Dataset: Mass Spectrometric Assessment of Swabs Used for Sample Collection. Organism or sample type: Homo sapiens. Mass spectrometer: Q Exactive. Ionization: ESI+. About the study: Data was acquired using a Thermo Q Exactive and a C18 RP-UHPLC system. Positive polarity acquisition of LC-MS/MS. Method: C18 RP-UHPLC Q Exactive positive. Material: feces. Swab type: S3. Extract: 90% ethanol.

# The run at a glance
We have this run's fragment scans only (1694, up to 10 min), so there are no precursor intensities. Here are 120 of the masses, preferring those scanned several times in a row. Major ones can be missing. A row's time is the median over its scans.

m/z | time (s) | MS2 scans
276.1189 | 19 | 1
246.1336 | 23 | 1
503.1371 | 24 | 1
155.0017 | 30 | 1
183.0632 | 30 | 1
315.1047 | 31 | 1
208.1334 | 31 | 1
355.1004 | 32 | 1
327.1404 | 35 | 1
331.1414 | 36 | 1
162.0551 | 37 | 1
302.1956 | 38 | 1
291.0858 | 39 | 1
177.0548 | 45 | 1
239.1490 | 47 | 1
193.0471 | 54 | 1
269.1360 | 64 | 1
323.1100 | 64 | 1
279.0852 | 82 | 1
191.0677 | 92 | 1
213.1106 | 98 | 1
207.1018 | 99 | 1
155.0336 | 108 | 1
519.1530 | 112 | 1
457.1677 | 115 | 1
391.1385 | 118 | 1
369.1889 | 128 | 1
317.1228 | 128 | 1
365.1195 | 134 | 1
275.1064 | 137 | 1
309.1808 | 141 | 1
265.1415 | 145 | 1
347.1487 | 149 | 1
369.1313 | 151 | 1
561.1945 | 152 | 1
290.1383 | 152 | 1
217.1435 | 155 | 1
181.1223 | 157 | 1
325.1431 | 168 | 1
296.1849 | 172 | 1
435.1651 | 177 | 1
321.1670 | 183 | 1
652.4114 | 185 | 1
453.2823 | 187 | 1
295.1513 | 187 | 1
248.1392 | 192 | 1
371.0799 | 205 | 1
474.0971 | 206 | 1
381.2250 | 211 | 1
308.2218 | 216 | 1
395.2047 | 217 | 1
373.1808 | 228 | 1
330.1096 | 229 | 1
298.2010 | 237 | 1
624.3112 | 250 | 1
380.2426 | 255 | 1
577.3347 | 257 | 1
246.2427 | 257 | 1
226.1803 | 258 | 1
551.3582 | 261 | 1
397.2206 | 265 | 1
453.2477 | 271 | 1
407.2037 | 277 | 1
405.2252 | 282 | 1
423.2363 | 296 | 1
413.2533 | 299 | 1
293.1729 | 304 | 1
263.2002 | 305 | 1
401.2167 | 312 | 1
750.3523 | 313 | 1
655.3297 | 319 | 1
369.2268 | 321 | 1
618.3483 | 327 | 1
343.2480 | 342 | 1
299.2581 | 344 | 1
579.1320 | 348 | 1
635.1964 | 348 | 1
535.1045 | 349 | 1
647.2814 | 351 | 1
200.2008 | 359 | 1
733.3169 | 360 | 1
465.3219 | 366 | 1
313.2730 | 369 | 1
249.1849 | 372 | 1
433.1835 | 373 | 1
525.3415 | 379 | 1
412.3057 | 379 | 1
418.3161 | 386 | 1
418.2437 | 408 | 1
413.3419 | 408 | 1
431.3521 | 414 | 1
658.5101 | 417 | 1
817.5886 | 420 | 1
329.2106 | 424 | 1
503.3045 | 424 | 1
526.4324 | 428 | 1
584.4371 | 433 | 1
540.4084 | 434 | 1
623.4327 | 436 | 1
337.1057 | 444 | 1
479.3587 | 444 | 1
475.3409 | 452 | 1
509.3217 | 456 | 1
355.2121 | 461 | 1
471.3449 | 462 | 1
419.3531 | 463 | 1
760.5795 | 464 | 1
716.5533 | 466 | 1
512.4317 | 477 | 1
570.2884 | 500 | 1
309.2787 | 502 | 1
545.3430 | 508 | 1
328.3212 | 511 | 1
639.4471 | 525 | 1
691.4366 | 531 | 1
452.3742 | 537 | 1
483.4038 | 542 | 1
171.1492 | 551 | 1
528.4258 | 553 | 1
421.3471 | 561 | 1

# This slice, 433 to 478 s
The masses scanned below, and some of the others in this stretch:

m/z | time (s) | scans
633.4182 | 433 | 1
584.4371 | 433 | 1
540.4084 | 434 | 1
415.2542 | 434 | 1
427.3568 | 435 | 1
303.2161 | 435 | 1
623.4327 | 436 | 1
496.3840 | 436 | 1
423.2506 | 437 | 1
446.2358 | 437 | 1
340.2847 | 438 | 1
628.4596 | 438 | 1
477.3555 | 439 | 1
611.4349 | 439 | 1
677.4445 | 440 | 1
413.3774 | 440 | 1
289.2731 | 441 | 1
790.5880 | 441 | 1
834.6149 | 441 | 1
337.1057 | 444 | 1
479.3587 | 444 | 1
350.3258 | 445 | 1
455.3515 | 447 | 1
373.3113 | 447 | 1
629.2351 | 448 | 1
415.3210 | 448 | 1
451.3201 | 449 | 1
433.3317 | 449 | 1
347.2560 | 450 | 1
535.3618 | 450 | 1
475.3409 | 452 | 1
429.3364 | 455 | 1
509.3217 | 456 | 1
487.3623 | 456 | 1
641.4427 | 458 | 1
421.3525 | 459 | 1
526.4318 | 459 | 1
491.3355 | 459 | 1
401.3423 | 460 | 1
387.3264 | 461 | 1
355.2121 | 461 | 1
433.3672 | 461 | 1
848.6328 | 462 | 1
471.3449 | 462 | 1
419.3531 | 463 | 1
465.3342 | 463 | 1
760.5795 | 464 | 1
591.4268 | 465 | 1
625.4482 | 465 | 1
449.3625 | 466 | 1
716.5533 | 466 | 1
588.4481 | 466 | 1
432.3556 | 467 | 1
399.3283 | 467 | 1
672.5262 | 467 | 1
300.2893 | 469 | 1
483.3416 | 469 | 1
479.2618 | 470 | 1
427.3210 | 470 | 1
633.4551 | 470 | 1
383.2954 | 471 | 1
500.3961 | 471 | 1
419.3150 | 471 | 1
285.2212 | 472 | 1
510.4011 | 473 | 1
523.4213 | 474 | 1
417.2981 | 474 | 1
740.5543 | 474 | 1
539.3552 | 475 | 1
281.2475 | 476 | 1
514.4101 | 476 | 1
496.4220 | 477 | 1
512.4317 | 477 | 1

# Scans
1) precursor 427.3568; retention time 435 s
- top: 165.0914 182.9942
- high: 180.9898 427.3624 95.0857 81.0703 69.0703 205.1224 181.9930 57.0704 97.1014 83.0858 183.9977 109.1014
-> Ion formula C29H47O2+; adduct and structure open. Estimated probability 0.97. Class: Steroids and steroid derivatives. A better scan would help confirm this.
Chance of each structure: Stigmast-4-ene-3,6-dione, CCC(CCC(C)C1CCC2C3CC(=O)C4=CC(=O)CCC4(C)C3CCC12C)C(C)C as [M+H]+ 35%; CCC(CCC(C)C1CCC2C3COC(=O)C4CC(O)C(O)CC4(C)C3CCC12C)C(C)C as [M+H-2H2O]+ 7%; something else 58%
Annotated peaks: 57.0704 C4H9+; 69.0703 C5H9+; 81.0703 C6H9+; 83.0858 C6H11+; 95.0857 C7H11+; 97.1014 C7H13+; 109.1014 C8H13+; 165.0914 C10H13O2+; 205.1224 C13H17O2+; 427.3624 C29H47O2+ precursor

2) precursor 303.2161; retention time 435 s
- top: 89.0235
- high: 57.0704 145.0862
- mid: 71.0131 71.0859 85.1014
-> [M+H]+ of C16H30O5; best candidate, uncertain: dibutyl 2-butoxybutanedioate, CCCCOC(=O)CC(OCCCC)C(=O)OCCCC. Estimated probability 0.59.
Chance of each structure for C16H30O5 [M+H]+: dibutyl 2-butoxybutanedioate, CCCCOC(=O)CC(OCCCC)C(=O)OCCCC 59%; bis(2-methylpropyl) 2-(2-methylpropoxy)butanedioate, CC(C)COC(=O)CC(OCC(C)C)C(=O)OCC(C)C 9%; something else 32%
Annotated peaks: 57.0704 C4H9+; 71.0131 C3H3O2+; 71.0859 C5H11+; 85.1014 C6H13+; 89.0235 C3H5O3+; 145.0862 C7H13O3+

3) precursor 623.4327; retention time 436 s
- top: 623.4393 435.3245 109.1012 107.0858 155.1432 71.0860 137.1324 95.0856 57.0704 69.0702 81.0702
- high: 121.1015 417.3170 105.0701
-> Fragments with one fitting formula: 155.1432 C10H19O+, 137.1324 C10H17+, 109.1012 C8H13+, 107.0858 C8H11+, 105.0701 C8H9+, 95.0856 C7H11+, 81.0702 C6H9+, 71.0860 C5H11+, 69.0702 C5H9+, 57.0704 C4H9+.

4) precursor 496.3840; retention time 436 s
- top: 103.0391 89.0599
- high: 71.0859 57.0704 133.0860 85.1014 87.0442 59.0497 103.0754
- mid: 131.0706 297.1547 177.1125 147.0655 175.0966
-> Tentatively CCCCCCCCCCCCCOCCOCCOCCOCCOCCOCC(=O)O or a related isomer (C25H50O8, [M+NH4]+). Estimated probability 0.60. Class: Carboxylic acids and derivatives.
Annotated peaks: 57.0704 C4H9+; 59.0497 C3H7O+; 71.0859 C5H11+; 85.1014 C6H13+; 87.0442 C4H7O2+; 89.0599 C4H9O2+; 103.0391 C4H7O3+; 103.0754 C5H11O2+; 131.0706 C6H11O3+; 133.0860 C6H13O3+; 147.0655 C6H11O4+; 175.0966 C8H15O4+; 177.1125 C8H17O4+; 297.1547 C12H25O8+

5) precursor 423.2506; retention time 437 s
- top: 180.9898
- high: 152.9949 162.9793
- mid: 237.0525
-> [M+H]+ of C20H39O7P; best candidate, uncertain: dibutyl 2-dibutoxyphosphorylbutanedioate, CCCCOC(=O)CC(C(=O)OCCCC)P(=O)(OCCCC)OCCCC. Estimated probability 0.64. Class: Organic phosphonic acids and derivatives.
Chance of each structure for C20H39O7P [M+H]+: dibutyl 2-dibutoxyphosphorylbutanedioate, CCCCOC(=O)CC(C(=O)OCCCC)P(=O)(OCCCC)OCCCC 64%; something else 36%
Annotated peaks: 152.9949 C3H6O5P+; 162.9793 C4H4O5P+; 180.9898 C4H6O6P+; 237.0525 C8H14O6P+

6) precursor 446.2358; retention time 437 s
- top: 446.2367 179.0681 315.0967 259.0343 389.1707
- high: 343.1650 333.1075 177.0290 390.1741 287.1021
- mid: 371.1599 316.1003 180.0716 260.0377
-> Ion C20H39NaO7P+, likely [M+Na]+ of C20H39O7P; structure open. What was isolated is the M+1 isotope of that ion. Estimated probability 0.77.

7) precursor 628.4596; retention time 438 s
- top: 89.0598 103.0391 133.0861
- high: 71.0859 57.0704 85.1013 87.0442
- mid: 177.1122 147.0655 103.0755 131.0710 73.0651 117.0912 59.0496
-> Tentatively CCCCCCCCCCCCCOCCOCCOCCOCCOCCOCCOCCOCCOCC(=O)O or a related isomer (C31H62O11, [M+NH4]+). Estimated probability 0.58. Class: Carboxylic acids and derivatives.
Annotated peaks: 57.0704 C4H9+; 59.0496 C3H7O+; 71.0859 C5H11+; 73.0651 C4H9O+; 85.1013 C6H13+; 87.0442 C4H7O2+; 89.0598 C4H9O2+; 103.0391 C4H7O3+; 103.0755 C5H11O2+; 117.0912 C6H13O2+; 131.0710 C6H11O3+; 133.0861 C6H13O3+; 147.0655 C6H11O4+; 177.1122 C8H17O4+

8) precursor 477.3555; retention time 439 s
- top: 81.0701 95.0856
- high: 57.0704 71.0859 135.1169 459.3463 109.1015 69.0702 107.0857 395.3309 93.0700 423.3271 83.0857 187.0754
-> Ion C29H49O5+, likely [M+H]+ of C29H48O5; structure open. Estimated probability 0.75.
Annotated peaks: 57.0704 C4H9+; 69.0702 C5H9+; 71.0859 C5H11+; 81.0701 C6H9+; 83.0857 C6H11+; 93.0700 C7H9+; 95.0856 C7H11+; 107.0857 C8H11+; 109.1015 C8H13+; 135.1169 C10H15+; 187.0754 C12H11O2+; 395.3309 C28H43O+; 423.3271 C29H43O2+; 459.3463 C29H47O4+

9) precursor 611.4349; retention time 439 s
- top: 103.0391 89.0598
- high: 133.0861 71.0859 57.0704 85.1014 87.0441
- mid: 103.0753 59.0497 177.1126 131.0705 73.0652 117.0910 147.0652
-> Comes out with scan 7, and the two masses fit one molecule, C31H62O11, as [M+NH4]+ there and [M+H]+ here. Tentatively CCCCCCCCCCCCCOCCOCCOCCOCCOCCOCCOCCOCCOCC(=O)O or a related isomer (C31H62O11, [M+H]+). Estimated probability 0.53.
Annotated peaks: 57.0704 C4H9+; 59.0497 C3H7O+; 71.0859 C5H11+; 73.0652 C4H9O+; 85.1014 C6H13+; 87.0441 C4H7O2+; 89.0598 C4H9O2+; 103.0391 C4H7O3+; 103.0753 C5H11O2+; 117.0910 C6H13O2+; 131.0705 C6H11O3+; 133.0861 C6H13O3+; 147.0652 C6H11O4+; 177.1126 C8H17O4+

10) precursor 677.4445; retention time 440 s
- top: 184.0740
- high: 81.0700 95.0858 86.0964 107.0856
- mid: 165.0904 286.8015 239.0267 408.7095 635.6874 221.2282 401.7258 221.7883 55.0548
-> Fragments with one fitting formula: 107.0856 C8H11+, 95.0858 C7H11+, 86.0964 C5H12N+, 81.0700 C6H9+, 55.0548 C4H7+.

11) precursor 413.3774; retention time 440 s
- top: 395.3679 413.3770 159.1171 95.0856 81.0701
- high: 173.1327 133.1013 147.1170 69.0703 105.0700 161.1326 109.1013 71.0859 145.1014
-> Ion formula C29H49O+; adduct and structure open. Estimated probability 1.00. Class: Steroids and steroid derivatives.
Annotated peaks: 69.0703 C5H9+; 71.0859 C5H11+; 81.0701 C6H9+; 95.0856 C7H11+; 105.0700 C8H9+; 109.1013 C8H13+; 133.1013 C10H13+; 145.1014 C11H13+; 147.1170 C11H15+; 159.1171 C12H15+; 161.1326 C12H17+; 173.1327 C13H17+; 395.3679 C29H47+; 413.3770 C29H49O+ precursor

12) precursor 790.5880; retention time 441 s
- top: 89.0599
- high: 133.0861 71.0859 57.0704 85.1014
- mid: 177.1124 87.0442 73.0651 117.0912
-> Ion C39H84NO14+, likely [M+NH4]+ of C39H80O14; structure open. Estimated probability 0.90. Class: Organooxygen compounds.
Chance of each structure for C39H80O14 [M+NH4]+: CCCCCCCCCCCCCOCCOCCOCCOCCOCCOCCOCCOCCOCCOCCOCCOCCOCCO 26%; CC(C)CCCCCCCCCCOCCOCCOCCOCCOCCOCCOCCOCCOCCOCCOCCOCCOCCO 5%; something else 69%
Annotated peaks: 57.0704 C4H9+; 71.0859 C5H11+; 73.0651 C4H9O+; 85.1014 C6H13+; 87.0442 C4H7O2+; 89.0599 C4H9O2+; 117.0912 C6H13O2+; 133.0861 C6H13O3+; 177.1124 C8H17O4+

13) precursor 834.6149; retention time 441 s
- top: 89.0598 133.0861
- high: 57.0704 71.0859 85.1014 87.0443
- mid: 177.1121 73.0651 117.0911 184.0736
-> Ion C41H88NO15+, likely [M+NH4]+ of C41H84O15; structure open. Estimated probability 0.83. Class: Organooxygen compounds.
Chance of each structure for C41H84O15 [M+NH4]+: CCCCCCCCCCCCCOCCOCCOCCOCCOCCOCCOCCOCCOCCOCCOCCOCCOCCOCCO 28%; CC(C)CCCCCCCCCCOCCOCCOCCOCCOCCOCCOCCOCCOCCOCCOCCOCCOCCOCCO 6%; something else 66%
Annotated peaks: 57.0704 C4H9+; 71.0859 C5H11+; 73.0651 C4H9O+; 85.1014 C6H13+; 87.0443 C4H7O2+; 89.0598 C4H9O2+; 117.0911 C6H13O2+; 133.0861 C6H13O3+; 177.1121 C8H17O4+

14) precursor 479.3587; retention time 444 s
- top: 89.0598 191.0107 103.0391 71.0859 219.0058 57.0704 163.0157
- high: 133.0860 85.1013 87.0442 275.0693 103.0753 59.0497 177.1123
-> Ion C25H51O8+, likely [M+H]+ of C25H50O8; structure open. Estimated probability 0.89.
Chance of each structure for C25H50O8 [M+H]+: CCCCCCCCCCCCCOCCOCCOCCOCCOCCOCC(=O)O 10%; CCCCCCCCCCCCCOC(=O)COCCOCCOCCOCCOCCO (in silico) 4%; something else 86%
Annotated peaks: 57.0704 C4H9+; 59.0497 C3H7O+; 71.0859 C5H11+; 85.1013 C6H13+; 87.0442 C4H7O2+; 89.0598 C4H9O2+; 103.0391 C4H7O3+; 103.0753 C5H11O2+; 133.0860 C6H13O3+; 177.1123 C8H17O4+

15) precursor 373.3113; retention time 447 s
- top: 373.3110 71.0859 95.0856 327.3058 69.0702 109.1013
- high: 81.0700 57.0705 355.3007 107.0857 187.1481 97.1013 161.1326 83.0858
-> Tentative composition C25H41O2+. Estimated probability 0.77.
Annotated peaks: 57.0705 C4H9+; 69.0702 C5H9+; 71.0859 C5H11+; 81.0700 C6H9+; 83.0858 C6H11+; 95.0856 C7H11+; 97.1013 C7H13+; 107.0857 C8H11+; 109.1013 C8H13+; 161.1326 C12H17+; 187.1481 C14H19+; 327.3058 C24H39+; 355.3007 C25H39O+; 373.3110 C25H41O2+ precursor

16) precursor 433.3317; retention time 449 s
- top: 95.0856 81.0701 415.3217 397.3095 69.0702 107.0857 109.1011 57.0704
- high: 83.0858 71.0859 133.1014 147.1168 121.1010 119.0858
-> Level 3: related to the [M+H-H2O]+ ion of cholestan-6-oxo-3,5-diol (LMST01010126), CC(C)CCCC(C)C1CCC2C3CC(=O)C4(O)CC(O)CCC4(C)C3CCC12C, with +O2 (+31.9898 Da). (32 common, 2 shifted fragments) Ion formula C27H45O4+. Likely change: two more oxygens. Treat the relationship as a lead only.
Annotated peaks: 57.0704 C4H9+; 69.0702 C5H9+; 71.0859 C5H11+; 81.0701 C6H9+; 83.0858 C6H11+; 95.0856 C7H11+; 107.0857 C8H11+; 109.1011 C8H13+; 119.0858 C9H11+; 133.1014 C10H13+; 147.1168 C11H15+; 397.3095 C27H41O2+; 415.3217 C27H43O3+

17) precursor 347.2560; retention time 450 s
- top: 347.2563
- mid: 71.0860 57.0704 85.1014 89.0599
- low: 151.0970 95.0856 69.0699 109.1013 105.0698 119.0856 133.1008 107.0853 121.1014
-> Ion formula C20H36NaO3+; adduct and structure open. This ion alone may not settle the call. Estimated probability 0.94.
Annotated peaks: 57.0704 C4H9+; 69.0699 C5H9+; 71.0860 C5H11+; 85.1014 C6H13+; 95.0856 C7H11+; 105.0698 C8H9+; 107.0853 C8H11+; 109.1013 C8H13+; 119.0856 C9H11+; 133.1008 C10H13+; 347.2563 C20H36NaO3+ precursor

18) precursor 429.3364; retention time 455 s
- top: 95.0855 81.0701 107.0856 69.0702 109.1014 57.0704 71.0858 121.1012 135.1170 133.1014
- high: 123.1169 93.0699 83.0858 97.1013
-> Formula C28H44O3, ion [M+H]+. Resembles Ergosterol peroxide (CC(C)C(C)C=CC(C)C1CCC2C1(C)CCC1C23C=CC2(CC(O)CCC12C)OO3) but not peak for peak; possibly an isomer. Belongs to Steroids and steroid derivatives.
Annotated peaks: 57.0704 C4H9+; 69.0702 C5H9+; 81.0701 C6H9+; 83.0858 C6H11+; 93.0699 C7H9+; 95.0855 C7H11+; 97.1013 C7H13+; 107.0856 C8H11+; 109.1014 C8H13+; 123.1169 C9H15+; 133.1014 C10H13+; 135.1170 C10H15+

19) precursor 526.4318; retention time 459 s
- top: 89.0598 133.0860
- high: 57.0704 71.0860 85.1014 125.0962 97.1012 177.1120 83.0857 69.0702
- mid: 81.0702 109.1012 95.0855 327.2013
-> Ion C27H60NO8+, likely [M+NH4]+ of C27H56O8; structure open. Estimated probability 0.94. Class: Organooxygen compounds.
Annotated peaks: 57.0704 C4H9+; 69.0702 C5H9+; 71.0860 C5H11+; 81.0702 C6H9+; 83.0857 C6H11+; 85.1014 C6H13+; 95.0855 C7H11+; 97.1012 C7H13+; 109.1012 C8H13+; 327.2013 C14H31O8+

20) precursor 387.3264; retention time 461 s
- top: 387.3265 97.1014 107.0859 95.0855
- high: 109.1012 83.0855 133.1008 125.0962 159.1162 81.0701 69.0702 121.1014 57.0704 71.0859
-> Tentative composition C26H43O2+. Estimated probability 0.63.
Annotated peaks: 57.0704 C4H9+; 69.0702 C5H9+; 71.0859 C5H11+; 81.0701 C6H9+; 83.0855 C6H11+; 95.0855 C7H11+; 97.1014 C7H13+; 107.0859 C8H11+; 109.1012 C8H13+; 133.1008 C10H13+; 159.1162 C12H15+; 387.3265 C26H43O2+ precursor

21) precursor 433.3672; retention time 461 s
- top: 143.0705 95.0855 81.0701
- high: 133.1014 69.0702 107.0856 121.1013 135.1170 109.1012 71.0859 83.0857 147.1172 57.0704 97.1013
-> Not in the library, but it fragments like Cholestan-3-One (CC(C)CCCC(C)C1CCC2C3CCC4CC(=O)CCC4(C)C3CCC12C) offset by +46.0055 = +CH2O2. (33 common, 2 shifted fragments) So [M+H]+ of C28H48O3. Treat the relationship as a lead only.
Annotated peaks: 57.0704 C4H9+; 69.0702 C5H9+; 71.0859 C5H11+; 81.0701 C6H9+; 83.0857 C6H11+; 95.0855 C7H11+; 97.1013 C7H13+; 107.0856 C8H11+; 109.1012 C8H13+; 133.1014 C10H13+; 135.1170 C10H15+; 147.1172 C11H15+

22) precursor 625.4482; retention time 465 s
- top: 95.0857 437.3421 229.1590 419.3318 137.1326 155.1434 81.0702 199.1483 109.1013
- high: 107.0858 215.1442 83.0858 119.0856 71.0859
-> Ion formula C39H61O6+; adduct and structure open. Estimated probability 0.93.
Annotated peaks: 71.0859 C5H11+; 81.0702 C6H9+; 83.0858 C6H11+; 95.0857 C7H11+; 107.0858 C8H11+; 109.1013 C8H13+; 119.0856 C9H11+; 137.1326 C10H17+; 155.1434 C10H19O+; 199.1483 C15H19+; 215.1442 C15H19O+; 229.1590 C16H21O+; 419.3318 C30H43O+; 437.3421 C30H45O2+

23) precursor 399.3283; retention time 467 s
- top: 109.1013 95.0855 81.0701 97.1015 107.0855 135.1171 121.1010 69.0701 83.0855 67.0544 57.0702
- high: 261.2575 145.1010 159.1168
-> Ion formula C27H43O2+; adduct and structure open. Estimated probability 0.98.
Annotated peaks: 57.0702 C4H9+; 67.0544 C5H7+; 69.0701 C5H9+; 81.0701 C6H9+; 83.0855 C6H11+; 95.0855 C7H11+; 97.1015 C7H13+; 107.0855 C8H11+; 109.1013 C8H13+; 135.1171 C10H15+; 145.1010 C11H13+; 159.1168 C12H15+; 261.2575 C19H33+

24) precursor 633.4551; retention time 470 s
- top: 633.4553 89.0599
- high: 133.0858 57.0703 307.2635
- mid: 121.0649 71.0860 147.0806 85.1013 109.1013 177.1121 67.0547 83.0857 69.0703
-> Ion C32H66NaO10+, likely [M+Na]+ of C32H66O10; structure open. Estimated probability 0.92. Class: Organooxygen compounds. This ion alone may not settle the call.
Annotated peaks: 57.0703 C4H9+; 67.0547 C5H7+; 69.0703 C5H9+; 71.0860 C5H11+; 83.0857 C6H11+; 85.1013 C6H13+; 89.0599 C4H9O2+; 109.1013 C8H13+; 121.0649 C8H9O+; 133.0858 C6H13O3+; 147.0806 C10H11O+; 177.1121 C8H17O4+; 307.2635 C20H35O2+; 633.4553 C32H66NaO10+ precursor

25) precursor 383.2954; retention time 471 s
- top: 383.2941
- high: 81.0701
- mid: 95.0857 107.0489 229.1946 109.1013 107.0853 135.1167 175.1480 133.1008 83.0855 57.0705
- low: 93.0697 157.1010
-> Ion formula C26H39O2+; adduct and structure open. Estimated probability 0.99.
Annotated peaks: 57.0705 C4H9+; 81.0701 C6H9+; 83.0855 C6H11+; 93.0697 C7H9+; 95.0857 C7H11+; 107.0489 C7H7O+; 107.0853 C8H11+; 109.1013 C8H13+; 133.1008 C10H13+; 135.1167 C10H15+; 157.1010 C12H13+; 175.1480 C13H19+; 229.1946 C17H25+; 383.2941 C26H39O2+ precursor

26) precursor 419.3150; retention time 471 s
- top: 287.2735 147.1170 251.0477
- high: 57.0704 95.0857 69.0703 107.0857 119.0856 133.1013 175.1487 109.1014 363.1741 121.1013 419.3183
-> Ion formula C26H43O4+; adduct and structure open. Estimated probability 0.99.
Annotated peaks: 57.0704 C4H9+; 69.0703 C5H9+; 95.0857 C7H11+; 107.0857 C8H11+; 109.1014 C8H13+; 119.0856 C9H11+; 133.1013 C10H13+; 147.1170 C11H15+; 175.1487 C13H19+; 287.2735 C21H35+; 419.3183 C26H43O4+ precursor

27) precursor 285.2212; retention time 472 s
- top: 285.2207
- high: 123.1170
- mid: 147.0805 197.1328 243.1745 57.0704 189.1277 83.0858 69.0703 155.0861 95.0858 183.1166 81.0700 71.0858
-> Ion C20H29O+, likely [M+H]+ of C20H28O; structure open. Estimated probability 0.80. Class: Prenol lipids.
Chance of each structure for C20H28O [M+H]+: 7-Dehydroabietanone, CC(C)c1ccc2c(c1)C(=O)CC1C(C)(C)CCCC21C 49%; something else 51%
Annotated peaks: 57.0704 C4H9+; 69.0703 C5H9+; 71.0858 C5H11+; 81.0700 C6H9+; 83.0858 C6H11+; 95.0858 C7H11+; 123.1170 C9H15+; 147.0805 C10H11O+; 155.0861 C12H11+; 183.1166 C14H15+; 189.1277 C13H17O+; 197.1328 C15H17+; 243.1745 C17H23O+; 285.2207 C20H29O+ precursor

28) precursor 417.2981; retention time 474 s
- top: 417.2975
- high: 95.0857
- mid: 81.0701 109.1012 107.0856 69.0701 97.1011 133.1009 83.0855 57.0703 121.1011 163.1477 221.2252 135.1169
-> Ion C24H42NaO4+, likely [M+Na]+ of C24H42O4; structure open. Estimated probability 0.74.
Annotated peaks: 57.0703 C4H9+; 69.0701 C5H9+; 81.0701 C6H9+; 83.0855 C6H11+; 95.0857 C7H11+; 97.1011 C7H13+; 107.0856 C8H11+; 109.1012 C8H13+; 133.1009 C10H13+; 135.1169 C10H15+; 163.1477 C12H19+; 417.2975 C24H42NaO4+ precursor

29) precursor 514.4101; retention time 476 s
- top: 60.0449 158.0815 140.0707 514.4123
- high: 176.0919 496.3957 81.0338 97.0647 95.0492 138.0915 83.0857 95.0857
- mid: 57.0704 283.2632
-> Tentative composition C29H56NO6+. Estimated probability 0.88.
Annotated peaks: 57.0704 C4H9+; 60.0449 C2H6NO+; 81.0338 C5H5O+; 83.0857 C6H11+; 95.0492 C6H7O+; 95.0857 C7H11+; 97.0647 C6H9O+; 138.0915 C8H12NO+; 140.0707 C7H10NO2+; 158.0815 C7H12NO3+; 176.0919 C7H14NO4+; 283.2632 C18H35O2+; 514.4123 C29H56NO6+ precursor

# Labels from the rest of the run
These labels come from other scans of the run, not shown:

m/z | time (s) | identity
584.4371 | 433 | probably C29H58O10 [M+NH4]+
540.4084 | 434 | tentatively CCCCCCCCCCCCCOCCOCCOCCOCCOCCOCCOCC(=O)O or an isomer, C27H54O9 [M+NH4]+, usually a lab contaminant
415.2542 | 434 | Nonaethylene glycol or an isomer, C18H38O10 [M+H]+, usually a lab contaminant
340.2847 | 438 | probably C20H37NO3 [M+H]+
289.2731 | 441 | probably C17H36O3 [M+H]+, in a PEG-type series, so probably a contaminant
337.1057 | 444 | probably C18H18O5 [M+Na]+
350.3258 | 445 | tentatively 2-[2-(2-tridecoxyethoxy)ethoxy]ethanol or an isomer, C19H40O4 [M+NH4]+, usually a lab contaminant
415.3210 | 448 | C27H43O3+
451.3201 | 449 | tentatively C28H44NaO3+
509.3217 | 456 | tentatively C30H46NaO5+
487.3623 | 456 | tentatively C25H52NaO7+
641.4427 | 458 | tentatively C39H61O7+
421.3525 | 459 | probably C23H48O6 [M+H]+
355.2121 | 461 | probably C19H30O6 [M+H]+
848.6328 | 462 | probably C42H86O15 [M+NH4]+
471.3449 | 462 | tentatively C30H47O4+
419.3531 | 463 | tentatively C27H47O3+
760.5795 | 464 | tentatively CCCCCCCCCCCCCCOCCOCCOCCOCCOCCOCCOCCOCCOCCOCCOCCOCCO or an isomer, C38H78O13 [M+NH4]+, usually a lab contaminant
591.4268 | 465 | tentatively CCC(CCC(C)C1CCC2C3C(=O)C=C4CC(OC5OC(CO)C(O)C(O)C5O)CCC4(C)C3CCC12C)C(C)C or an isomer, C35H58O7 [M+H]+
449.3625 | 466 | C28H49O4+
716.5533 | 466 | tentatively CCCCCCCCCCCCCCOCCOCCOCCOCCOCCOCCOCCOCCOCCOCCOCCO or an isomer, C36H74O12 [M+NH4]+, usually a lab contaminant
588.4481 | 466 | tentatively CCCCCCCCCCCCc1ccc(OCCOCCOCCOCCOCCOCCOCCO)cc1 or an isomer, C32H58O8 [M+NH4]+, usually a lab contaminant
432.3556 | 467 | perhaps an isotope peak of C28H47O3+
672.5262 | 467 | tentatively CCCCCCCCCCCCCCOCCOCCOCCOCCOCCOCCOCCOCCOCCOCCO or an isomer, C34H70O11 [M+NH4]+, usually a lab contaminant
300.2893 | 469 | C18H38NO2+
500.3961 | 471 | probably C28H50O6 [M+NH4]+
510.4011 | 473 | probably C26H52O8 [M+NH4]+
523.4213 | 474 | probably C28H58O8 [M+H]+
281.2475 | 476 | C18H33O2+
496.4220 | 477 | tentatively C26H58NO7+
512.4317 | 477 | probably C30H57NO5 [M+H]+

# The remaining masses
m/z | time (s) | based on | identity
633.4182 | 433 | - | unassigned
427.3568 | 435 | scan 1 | probably C29H47O2+
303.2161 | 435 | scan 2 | tentatively dibutyl 2-butoxybutanedioate, C16H30O5 [M+H]+, usually a lab contaminant
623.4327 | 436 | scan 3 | unassigned
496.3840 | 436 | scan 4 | tentatively CCCCCCCCCCCCCOCCOCCOCCOCCOCCOCC(=O)O or an isomer, C25H50O8 [M+NH4]+, usually a lab contaminant
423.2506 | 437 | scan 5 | tentatively dibutyl 2-dibutoxyphosphorylbutanedioate, C20H39O7P [M+H]+, usually a lab contaminant
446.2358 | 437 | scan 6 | perhaps an isotope peak of C20H39NaO7P+
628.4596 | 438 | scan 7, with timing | probably [M+NH4]+ of the molecule that gives 611.4349 (C31H62O11), usually a lab contaminant
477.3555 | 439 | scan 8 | probably C29H48O5 [M+H]+
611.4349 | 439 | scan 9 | tentatively CCCCCCCCCCCCCOCCOCCOCCOCCOCCOCCOCCOCCOCC(=O)O or an isomer, C31H62O11 [M+H]+, usually a lab contaminant
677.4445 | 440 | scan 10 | unassigned
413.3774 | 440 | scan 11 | C29H49O+
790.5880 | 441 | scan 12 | probably C39H80O14 [M+NH4]+
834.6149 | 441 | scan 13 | probably C41H84O15 [M+NH4]+
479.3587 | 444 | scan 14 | probably C25H50O8 [M+H]+
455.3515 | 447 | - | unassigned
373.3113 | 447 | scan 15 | tentatively C25H41O2+
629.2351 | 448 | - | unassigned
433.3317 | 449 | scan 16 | C27H45O4+
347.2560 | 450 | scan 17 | probably C20H36NaO3+
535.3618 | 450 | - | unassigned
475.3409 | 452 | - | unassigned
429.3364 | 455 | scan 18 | tentatively Ergosterol peroxide or an isomer, C28H44O3 [M+H]+
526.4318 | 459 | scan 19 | probably C27H56O8 [M+NH4]+
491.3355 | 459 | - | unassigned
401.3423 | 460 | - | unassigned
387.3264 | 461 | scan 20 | tentatively C26H43O2+
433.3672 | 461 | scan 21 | probably C28H48O3 [M+H]+
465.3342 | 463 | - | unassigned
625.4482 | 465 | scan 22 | C39H61O6+
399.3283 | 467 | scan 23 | C27H43O2+
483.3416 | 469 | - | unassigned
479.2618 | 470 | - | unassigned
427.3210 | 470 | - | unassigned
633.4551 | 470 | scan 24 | probably C32H66O10 [M+Na]+
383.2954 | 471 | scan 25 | C26H39O2+
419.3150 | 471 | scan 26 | C26H43O4+
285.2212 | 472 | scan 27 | probably C20H28O [M+H]+
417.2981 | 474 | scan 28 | probably C24H42O4 [M+Na]+
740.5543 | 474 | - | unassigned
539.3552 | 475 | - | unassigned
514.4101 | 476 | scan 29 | tentatively C29H56NO6+

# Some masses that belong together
- At 439 s, 2 masses probably come from one molecule, tentatively CCCCCCCCCCCCCOCCOCCOCCOCCOCCOCCOCCOCCOCC(=O)O or an isomer (C31H62O11), usually a lab contaminant: 611.4349 [M+H]+ and 628.4596 [M+NH4]+.